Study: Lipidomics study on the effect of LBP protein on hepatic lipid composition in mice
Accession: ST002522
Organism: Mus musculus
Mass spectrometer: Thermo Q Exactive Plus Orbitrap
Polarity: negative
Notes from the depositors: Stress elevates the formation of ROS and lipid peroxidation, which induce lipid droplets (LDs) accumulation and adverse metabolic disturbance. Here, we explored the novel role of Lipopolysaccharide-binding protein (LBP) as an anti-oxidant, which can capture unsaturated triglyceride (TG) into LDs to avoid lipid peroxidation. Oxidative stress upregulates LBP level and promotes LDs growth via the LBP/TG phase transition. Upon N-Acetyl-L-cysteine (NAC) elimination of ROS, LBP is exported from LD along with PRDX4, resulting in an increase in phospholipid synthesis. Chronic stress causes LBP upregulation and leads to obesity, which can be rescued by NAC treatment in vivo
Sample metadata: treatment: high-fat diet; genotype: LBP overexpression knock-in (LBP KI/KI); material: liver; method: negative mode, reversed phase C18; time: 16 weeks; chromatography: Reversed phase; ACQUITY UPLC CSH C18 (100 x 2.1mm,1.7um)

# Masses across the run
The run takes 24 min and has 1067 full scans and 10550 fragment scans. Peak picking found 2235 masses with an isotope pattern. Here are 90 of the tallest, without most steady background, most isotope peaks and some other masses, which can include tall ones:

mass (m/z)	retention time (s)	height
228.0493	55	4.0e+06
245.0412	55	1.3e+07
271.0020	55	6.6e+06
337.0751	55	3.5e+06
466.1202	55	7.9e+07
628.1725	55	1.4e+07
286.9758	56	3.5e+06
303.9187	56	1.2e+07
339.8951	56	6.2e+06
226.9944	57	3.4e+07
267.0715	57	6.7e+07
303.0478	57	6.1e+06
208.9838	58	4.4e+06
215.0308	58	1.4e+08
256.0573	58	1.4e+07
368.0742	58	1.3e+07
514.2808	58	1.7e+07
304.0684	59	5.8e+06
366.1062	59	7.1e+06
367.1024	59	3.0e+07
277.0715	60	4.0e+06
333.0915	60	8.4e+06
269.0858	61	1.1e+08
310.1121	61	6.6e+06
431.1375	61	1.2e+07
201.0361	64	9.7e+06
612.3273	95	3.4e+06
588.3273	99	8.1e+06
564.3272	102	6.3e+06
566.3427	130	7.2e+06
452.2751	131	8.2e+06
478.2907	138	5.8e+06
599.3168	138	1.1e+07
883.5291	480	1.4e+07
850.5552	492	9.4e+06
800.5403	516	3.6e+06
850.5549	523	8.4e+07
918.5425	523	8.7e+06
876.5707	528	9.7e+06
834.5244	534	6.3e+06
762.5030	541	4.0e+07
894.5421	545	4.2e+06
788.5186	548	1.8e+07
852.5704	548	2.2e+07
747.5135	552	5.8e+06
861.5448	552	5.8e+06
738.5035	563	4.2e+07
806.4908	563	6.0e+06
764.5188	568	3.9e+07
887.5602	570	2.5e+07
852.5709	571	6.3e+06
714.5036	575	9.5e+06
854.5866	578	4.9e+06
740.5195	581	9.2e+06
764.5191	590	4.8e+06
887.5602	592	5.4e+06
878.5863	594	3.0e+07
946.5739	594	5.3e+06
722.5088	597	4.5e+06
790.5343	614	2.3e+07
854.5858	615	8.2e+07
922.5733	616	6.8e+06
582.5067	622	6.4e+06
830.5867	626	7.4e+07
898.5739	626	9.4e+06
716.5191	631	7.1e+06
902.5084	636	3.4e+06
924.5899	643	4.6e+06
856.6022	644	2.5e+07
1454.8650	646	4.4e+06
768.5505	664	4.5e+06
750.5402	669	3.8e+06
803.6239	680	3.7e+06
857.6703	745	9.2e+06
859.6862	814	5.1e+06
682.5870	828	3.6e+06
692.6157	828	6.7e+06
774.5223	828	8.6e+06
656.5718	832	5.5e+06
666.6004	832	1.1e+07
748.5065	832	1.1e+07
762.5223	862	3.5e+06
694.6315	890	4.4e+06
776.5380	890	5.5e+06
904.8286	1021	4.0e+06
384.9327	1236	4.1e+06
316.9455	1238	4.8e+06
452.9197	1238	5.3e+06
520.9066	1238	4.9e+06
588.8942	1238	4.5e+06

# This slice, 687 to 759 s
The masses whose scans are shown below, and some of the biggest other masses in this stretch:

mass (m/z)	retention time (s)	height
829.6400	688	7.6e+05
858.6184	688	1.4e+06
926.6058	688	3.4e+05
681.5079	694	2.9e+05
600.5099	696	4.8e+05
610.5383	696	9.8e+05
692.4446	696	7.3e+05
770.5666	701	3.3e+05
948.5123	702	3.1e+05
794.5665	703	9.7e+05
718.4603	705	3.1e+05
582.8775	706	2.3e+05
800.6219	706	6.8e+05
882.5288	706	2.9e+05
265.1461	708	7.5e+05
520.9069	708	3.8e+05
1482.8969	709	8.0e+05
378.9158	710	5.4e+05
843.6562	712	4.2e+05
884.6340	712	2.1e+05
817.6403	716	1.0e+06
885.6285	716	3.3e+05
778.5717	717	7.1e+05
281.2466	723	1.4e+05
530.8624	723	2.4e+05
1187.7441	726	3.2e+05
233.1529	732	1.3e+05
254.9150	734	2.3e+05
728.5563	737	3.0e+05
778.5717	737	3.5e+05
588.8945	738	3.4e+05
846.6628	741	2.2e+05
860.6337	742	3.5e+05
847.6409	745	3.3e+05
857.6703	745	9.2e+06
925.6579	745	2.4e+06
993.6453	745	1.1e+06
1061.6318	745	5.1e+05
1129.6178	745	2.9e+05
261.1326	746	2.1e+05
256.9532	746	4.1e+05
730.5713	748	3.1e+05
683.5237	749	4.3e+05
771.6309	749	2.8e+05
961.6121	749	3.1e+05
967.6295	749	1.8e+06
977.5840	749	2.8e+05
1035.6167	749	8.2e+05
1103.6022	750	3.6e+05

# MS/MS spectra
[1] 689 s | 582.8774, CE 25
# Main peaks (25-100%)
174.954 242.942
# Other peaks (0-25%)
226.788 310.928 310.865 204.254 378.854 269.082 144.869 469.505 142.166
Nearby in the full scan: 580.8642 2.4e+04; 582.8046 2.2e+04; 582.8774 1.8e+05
Likely inorganic or metal-containing ion. Confidence 0.80.

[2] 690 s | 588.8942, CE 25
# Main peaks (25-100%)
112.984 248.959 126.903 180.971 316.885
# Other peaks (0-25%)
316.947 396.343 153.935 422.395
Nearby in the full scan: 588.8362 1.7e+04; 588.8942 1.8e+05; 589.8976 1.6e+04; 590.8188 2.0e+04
Likely inorganic or metal-containing ion. Confidence 0.80.

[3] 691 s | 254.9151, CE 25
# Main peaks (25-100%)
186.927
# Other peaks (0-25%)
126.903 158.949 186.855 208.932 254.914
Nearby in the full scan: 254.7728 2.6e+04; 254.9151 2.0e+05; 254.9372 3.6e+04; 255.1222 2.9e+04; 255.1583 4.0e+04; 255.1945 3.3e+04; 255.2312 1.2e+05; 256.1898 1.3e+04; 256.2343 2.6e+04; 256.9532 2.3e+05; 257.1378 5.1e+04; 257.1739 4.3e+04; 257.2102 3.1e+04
Likely inorganic or metal-containing ion. Confidence 0.80. The spectrum may be mixed.

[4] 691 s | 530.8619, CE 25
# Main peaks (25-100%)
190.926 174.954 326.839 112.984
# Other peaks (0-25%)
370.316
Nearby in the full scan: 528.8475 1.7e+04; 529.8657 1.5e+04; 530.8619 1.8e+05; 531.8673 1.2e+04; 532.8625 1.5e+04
Likely inorganic or metal-containing ion. Confidence 0.80.

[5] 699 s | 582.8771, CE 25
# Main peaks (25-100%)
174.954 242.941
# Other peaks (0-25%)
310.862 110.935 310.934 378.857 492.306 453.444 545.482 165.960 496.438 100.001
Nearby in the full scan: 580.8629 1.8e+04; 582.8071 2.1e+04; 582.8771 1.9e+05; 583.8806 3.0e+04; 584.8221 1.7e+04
Likely inorganic or metal-containing ion. Confidence 0.80.

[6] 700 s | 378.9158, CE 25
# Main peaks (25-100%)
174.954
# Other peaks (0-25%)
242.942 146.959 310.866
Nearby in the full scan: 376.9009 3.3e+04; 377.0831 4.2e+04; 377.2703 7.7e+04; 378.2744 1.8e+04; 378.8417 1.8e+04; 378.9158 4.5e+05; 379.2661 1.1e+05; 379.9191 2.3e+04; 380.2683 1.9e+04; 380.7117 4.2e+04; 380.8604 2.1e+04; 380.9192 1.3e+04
Likely inorganic or metal-containing ion. Confidence 0.80.

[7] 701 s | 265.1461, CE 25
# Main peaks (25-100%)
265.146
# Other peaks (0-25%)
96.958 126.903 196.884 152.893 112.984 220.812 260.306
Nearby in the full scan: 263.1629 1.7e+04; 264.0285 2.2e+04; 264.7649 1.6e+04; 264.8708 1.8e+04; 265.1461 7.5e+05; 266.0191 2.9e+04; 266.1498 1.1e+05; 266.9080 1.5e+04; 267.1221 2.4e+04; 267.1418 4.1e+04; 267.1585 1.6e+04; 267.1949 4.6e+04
Likely inorganic or metal-containing ion. Confidence 0.80.

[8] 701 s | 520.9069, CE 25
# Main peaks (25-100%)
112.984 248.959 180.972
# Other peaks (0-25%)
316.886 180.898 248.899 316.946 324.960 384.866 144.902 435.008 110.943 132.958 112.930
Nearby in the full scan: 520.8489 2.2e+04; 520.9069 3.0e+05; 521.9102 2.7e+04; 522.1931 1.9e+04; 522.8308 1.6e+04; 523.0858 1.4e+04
Likely inorganic or metal-containing ion. Confidence 0.80.

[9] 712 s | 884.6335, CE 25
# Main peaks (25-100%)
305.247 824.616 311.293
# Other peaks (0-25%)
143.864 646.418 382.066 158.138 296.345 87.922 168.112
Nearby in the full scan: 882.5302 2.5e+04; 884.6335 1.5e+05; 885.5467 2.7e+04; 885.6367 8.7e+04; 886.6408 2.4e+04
Assigned ions: 311.293 C20H39O2-, 305.247 C20H33O2-. PC 20:0_20:3, C48H90NO8P, [M+HCOO]-; phosphatidylcholine by its class-specific fragments.

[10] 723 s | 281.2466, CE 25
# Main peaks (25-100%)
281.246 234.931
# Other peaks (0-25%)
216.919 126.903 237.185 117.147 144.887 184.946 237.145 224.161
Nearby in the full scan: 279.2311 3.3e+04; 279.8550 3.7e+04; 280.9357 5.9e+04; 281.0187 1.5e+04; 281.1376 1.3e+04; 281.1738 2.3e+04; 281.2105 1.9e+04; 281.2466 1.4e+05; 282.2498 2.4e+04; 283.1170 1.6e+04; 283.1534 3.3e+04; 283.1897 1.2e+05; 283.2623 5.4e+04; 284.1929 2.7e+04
Likely inorganic or metal-containing ion. Confidence 0.80.

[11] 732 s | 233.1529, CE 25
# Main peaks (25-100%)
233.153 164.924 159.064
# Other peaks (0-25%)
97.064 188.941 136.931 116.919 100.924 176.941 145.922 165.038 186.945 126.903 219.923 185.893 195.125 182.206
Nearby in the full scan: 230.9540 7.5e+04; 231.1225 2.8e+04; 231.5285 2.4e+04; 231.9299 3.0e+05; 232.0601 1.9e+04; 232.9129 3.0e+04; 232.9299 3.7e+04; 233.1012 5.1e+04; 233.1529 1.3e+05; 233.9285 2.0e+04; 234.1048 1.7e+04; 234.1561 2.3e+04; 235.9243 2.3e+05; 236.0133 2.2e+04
Best ion formula, uncertain: C15H21O2-. Another ion of the same compound would help confirm this. Some main peaks are unassigned, so the spectrum may be mixed.

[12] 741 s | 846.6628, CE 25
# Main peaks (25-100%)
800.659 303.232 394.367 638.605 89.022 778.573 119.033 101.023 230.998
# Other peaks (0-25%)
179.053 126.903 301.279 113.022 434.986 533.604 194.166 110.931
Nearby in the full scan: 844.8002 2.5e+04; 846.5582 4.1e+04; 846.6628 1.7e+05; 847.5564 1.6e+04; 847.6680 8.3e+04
Assigned product ions: 638.605 C40H80NO4-, 394.367 C25H48NO2-, 101.023 C4H5O3-. Composition C47H92NO11-; not identified further.

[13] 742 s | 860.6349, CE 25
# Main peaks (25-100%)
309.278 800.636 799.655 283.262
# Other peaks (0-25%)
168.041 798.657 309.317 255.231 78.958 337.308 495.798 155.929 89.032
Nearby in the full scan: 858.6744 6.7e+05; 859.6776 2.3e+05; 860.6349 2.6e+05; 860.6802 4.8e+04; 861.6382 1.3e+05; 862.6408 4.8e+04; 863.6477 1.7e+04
Fragments: 309.278 C20H37O2-, 283.262 C18H35O2-, 255.231 C16H31O2-, 168.041 C4H11NO4P-. Composition C47H91NO10P-; not identified further. Confidence 0.92. Class: Glycerophospholipids.

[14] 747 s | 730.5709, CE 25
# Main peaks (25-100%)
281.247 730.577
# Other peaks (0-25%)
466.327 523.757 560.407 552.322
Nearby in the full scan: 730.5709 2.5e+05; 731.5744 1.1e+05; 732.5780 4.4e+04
Assigned product ions: 466.327 C23H49NO6P-, 281.247 C18H33O2-. Likely the lipid PE O-36:1 (C41H82NO7P, [M-H]-). Confidence 0.81.

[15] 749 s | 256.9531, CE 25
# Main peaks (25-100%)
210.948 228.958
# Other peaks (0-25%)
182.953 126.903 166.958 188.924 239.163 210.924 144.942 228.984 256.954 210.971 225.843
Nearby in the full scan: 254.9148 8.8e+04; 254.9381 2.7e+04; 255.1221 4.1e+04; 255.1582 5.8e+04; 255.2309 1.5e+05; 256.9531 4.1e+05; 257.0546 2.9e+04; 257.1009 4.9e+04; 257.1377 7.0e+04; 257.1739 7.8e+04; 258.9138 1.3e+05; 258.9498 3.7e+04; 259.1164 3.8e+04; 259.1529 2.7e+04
Likely inorganic or metal-containing ion. Confidence 0.80.

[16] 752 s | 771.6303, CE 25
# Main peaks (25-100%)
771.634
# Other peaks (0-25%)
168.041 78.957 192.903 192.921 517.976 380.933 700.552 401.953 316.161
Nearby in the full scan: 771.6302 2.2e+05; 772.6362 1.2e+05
Likely the lipid SM 39:1;O2 (C44H89N2O6P, [M-H]-). Confidence 0.72.

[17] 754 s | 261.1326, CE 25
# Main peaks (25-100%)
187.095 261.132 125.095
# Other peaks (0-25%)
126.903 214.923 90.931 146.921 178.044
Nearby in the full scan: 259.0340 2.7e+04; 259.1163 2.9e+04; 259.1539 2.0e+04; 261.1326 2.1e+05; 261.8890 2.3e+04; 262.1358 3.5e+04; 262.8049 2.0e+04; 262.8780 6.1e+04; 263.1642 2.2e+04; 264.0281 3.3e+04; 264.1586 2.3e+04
Composition C12H21O6-; not identified further. Confidence 0.98. Class: Hydroxy acids and derivatives. This scan alone may not settle the call.

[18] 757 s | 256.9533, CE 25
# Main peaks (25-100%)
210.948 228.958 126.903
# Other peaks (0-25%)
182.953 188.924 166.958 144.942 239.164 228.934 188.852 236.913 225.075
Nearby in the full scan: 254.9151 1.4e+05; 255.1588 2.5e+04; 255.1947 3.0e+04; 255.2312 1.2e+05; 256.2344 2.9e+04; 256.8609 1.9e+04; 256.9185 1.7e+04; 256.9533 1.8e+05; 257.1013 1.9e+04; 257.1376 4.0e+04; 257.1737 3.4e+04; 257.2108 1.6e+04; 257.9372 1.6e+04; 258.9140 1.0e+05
Likely inorganic or metal-containing ion. Confidence 0.80.

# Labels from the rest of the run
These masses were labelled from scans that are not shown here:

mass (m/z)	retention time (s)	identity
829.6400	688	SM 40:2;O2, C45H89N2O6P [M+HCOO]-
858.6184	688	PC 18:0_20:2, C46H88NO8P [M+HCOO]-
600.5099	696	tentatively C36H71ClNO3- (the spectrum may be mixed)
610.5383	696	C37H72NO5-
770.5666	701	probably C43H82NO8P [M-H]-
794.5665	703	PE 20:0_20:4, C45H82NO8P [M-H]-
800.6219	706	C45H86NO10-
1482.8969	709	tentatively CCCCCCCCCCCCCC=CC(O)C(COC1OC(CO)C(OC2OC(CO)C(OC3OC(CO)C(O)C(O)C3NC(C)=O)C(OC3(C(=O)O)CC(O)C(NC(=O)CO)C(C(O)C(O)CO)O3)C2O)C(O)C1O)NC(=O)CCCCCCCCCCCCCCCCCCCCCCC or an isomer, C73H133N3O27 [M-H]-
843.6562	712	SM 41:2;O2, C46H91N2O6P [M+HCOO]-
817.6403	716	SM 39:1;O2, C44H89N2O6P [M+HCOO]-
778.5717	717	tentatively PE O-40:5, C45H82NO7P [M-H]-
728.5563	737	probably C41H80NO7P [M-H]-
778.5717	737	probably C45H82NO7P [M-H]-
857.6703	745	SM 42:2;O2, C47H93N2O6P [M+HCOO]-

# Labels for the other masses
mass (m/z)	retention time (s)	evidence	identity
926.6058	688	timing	probably [M+HCOO+HCOONa]- of the molecule that gives 858.6184 (PC 18:0_20:2)
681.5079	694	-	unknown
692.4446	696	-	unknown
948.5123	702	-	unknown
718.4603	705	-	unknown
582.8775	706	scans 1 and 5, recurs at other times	probably an inorganic or metal-containing ion (perhaps background, or a peak's tail)
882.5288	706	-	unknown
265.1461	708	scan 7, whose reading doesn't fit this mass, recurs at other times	unknown (perhaps background, or a peak's tail)
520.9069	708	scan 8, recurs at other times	probably an inorganic or metal-containing ion (perhaps background, or a peak's tail)
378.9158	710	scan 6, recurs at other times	probably an inorganic or metal-containing ion (perhaps background, or a peak's tail)
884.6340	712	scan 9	PC 20:0_20:3, C48H90NO8P [M+HCOO]-
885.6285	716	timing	probably [M+HCOO+HCOONa]- of the molecule that gives 817.6403 (SM 39:1;O2)
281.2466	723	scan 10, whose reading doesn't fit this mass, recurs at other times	unknown (perhaps background, or a peak's tail)
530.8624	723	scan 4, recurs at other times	probably an inorganic or metal-containing ion (perhaps background, or a peak's tail)
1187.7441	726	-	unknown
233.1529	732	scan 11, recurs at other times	tentatively C15H21O2- (the spectrum may be mixed) (perhaps background, or a peak's tail)
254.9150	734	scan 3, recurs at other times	probably an inorganic or metal-containing ion (perhaps background, or a peak's tail)
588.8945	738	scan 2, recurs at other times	probably an inorganic or metal-containing ion (perhaps background, or a peak's tail)
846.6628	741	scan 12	probably C47H92NO11-
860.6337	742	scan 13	C47H91NO10P-
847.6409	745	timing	probably [M+Cl]- of the molecule that gives 857.6703 (SM 42:2;O2)
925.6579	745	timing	probably [M+HCOO+HCOONa]- of the molecule that gives 857.6703 (SM 42:2;O2)
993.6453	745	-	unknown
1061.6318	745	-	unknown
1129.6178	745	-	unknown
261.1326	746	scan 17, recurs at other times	probably C12H21O6- (perhaps background, or a peak's tail)
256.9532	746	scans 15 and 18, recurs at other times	probably an inorganic or metal-containing ion (perhaps background, or a peak's tail)
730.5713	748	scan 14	likely PE O-36:1, C41H82NO7P [M-H]-
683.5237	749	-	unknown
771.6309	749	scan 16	likely SM 39:1;O2, C44H89N2O6P [M-H]-
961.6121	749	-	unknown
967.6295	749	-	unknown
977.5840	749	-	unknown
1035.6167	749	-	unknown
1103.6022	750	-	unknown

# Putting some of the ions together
- At 688 s, 2 masses probably come from one molecule, PC 18:0_20:2 (C46H88NO8P): 858.6184 [M+HCOO]- and 926.6058 [M+HCOO+HCOONa]-.
- At 716 s, 2 masses probably come from one molecule, SM 39:1;O2 (C44H89N2O6P): 817.6403 [M+HCOO]- and 885.6285 [M+HCOO+HCOONa]-.
- At 745 s, 3 masses probably come from one molecule, SM 42:2;O2 (C47H93N2O6P): 857.6703 [M+HCOO]-, 847.6409 [M+Cl]- and 925.6579 [M+HCOO+HCOONa]-.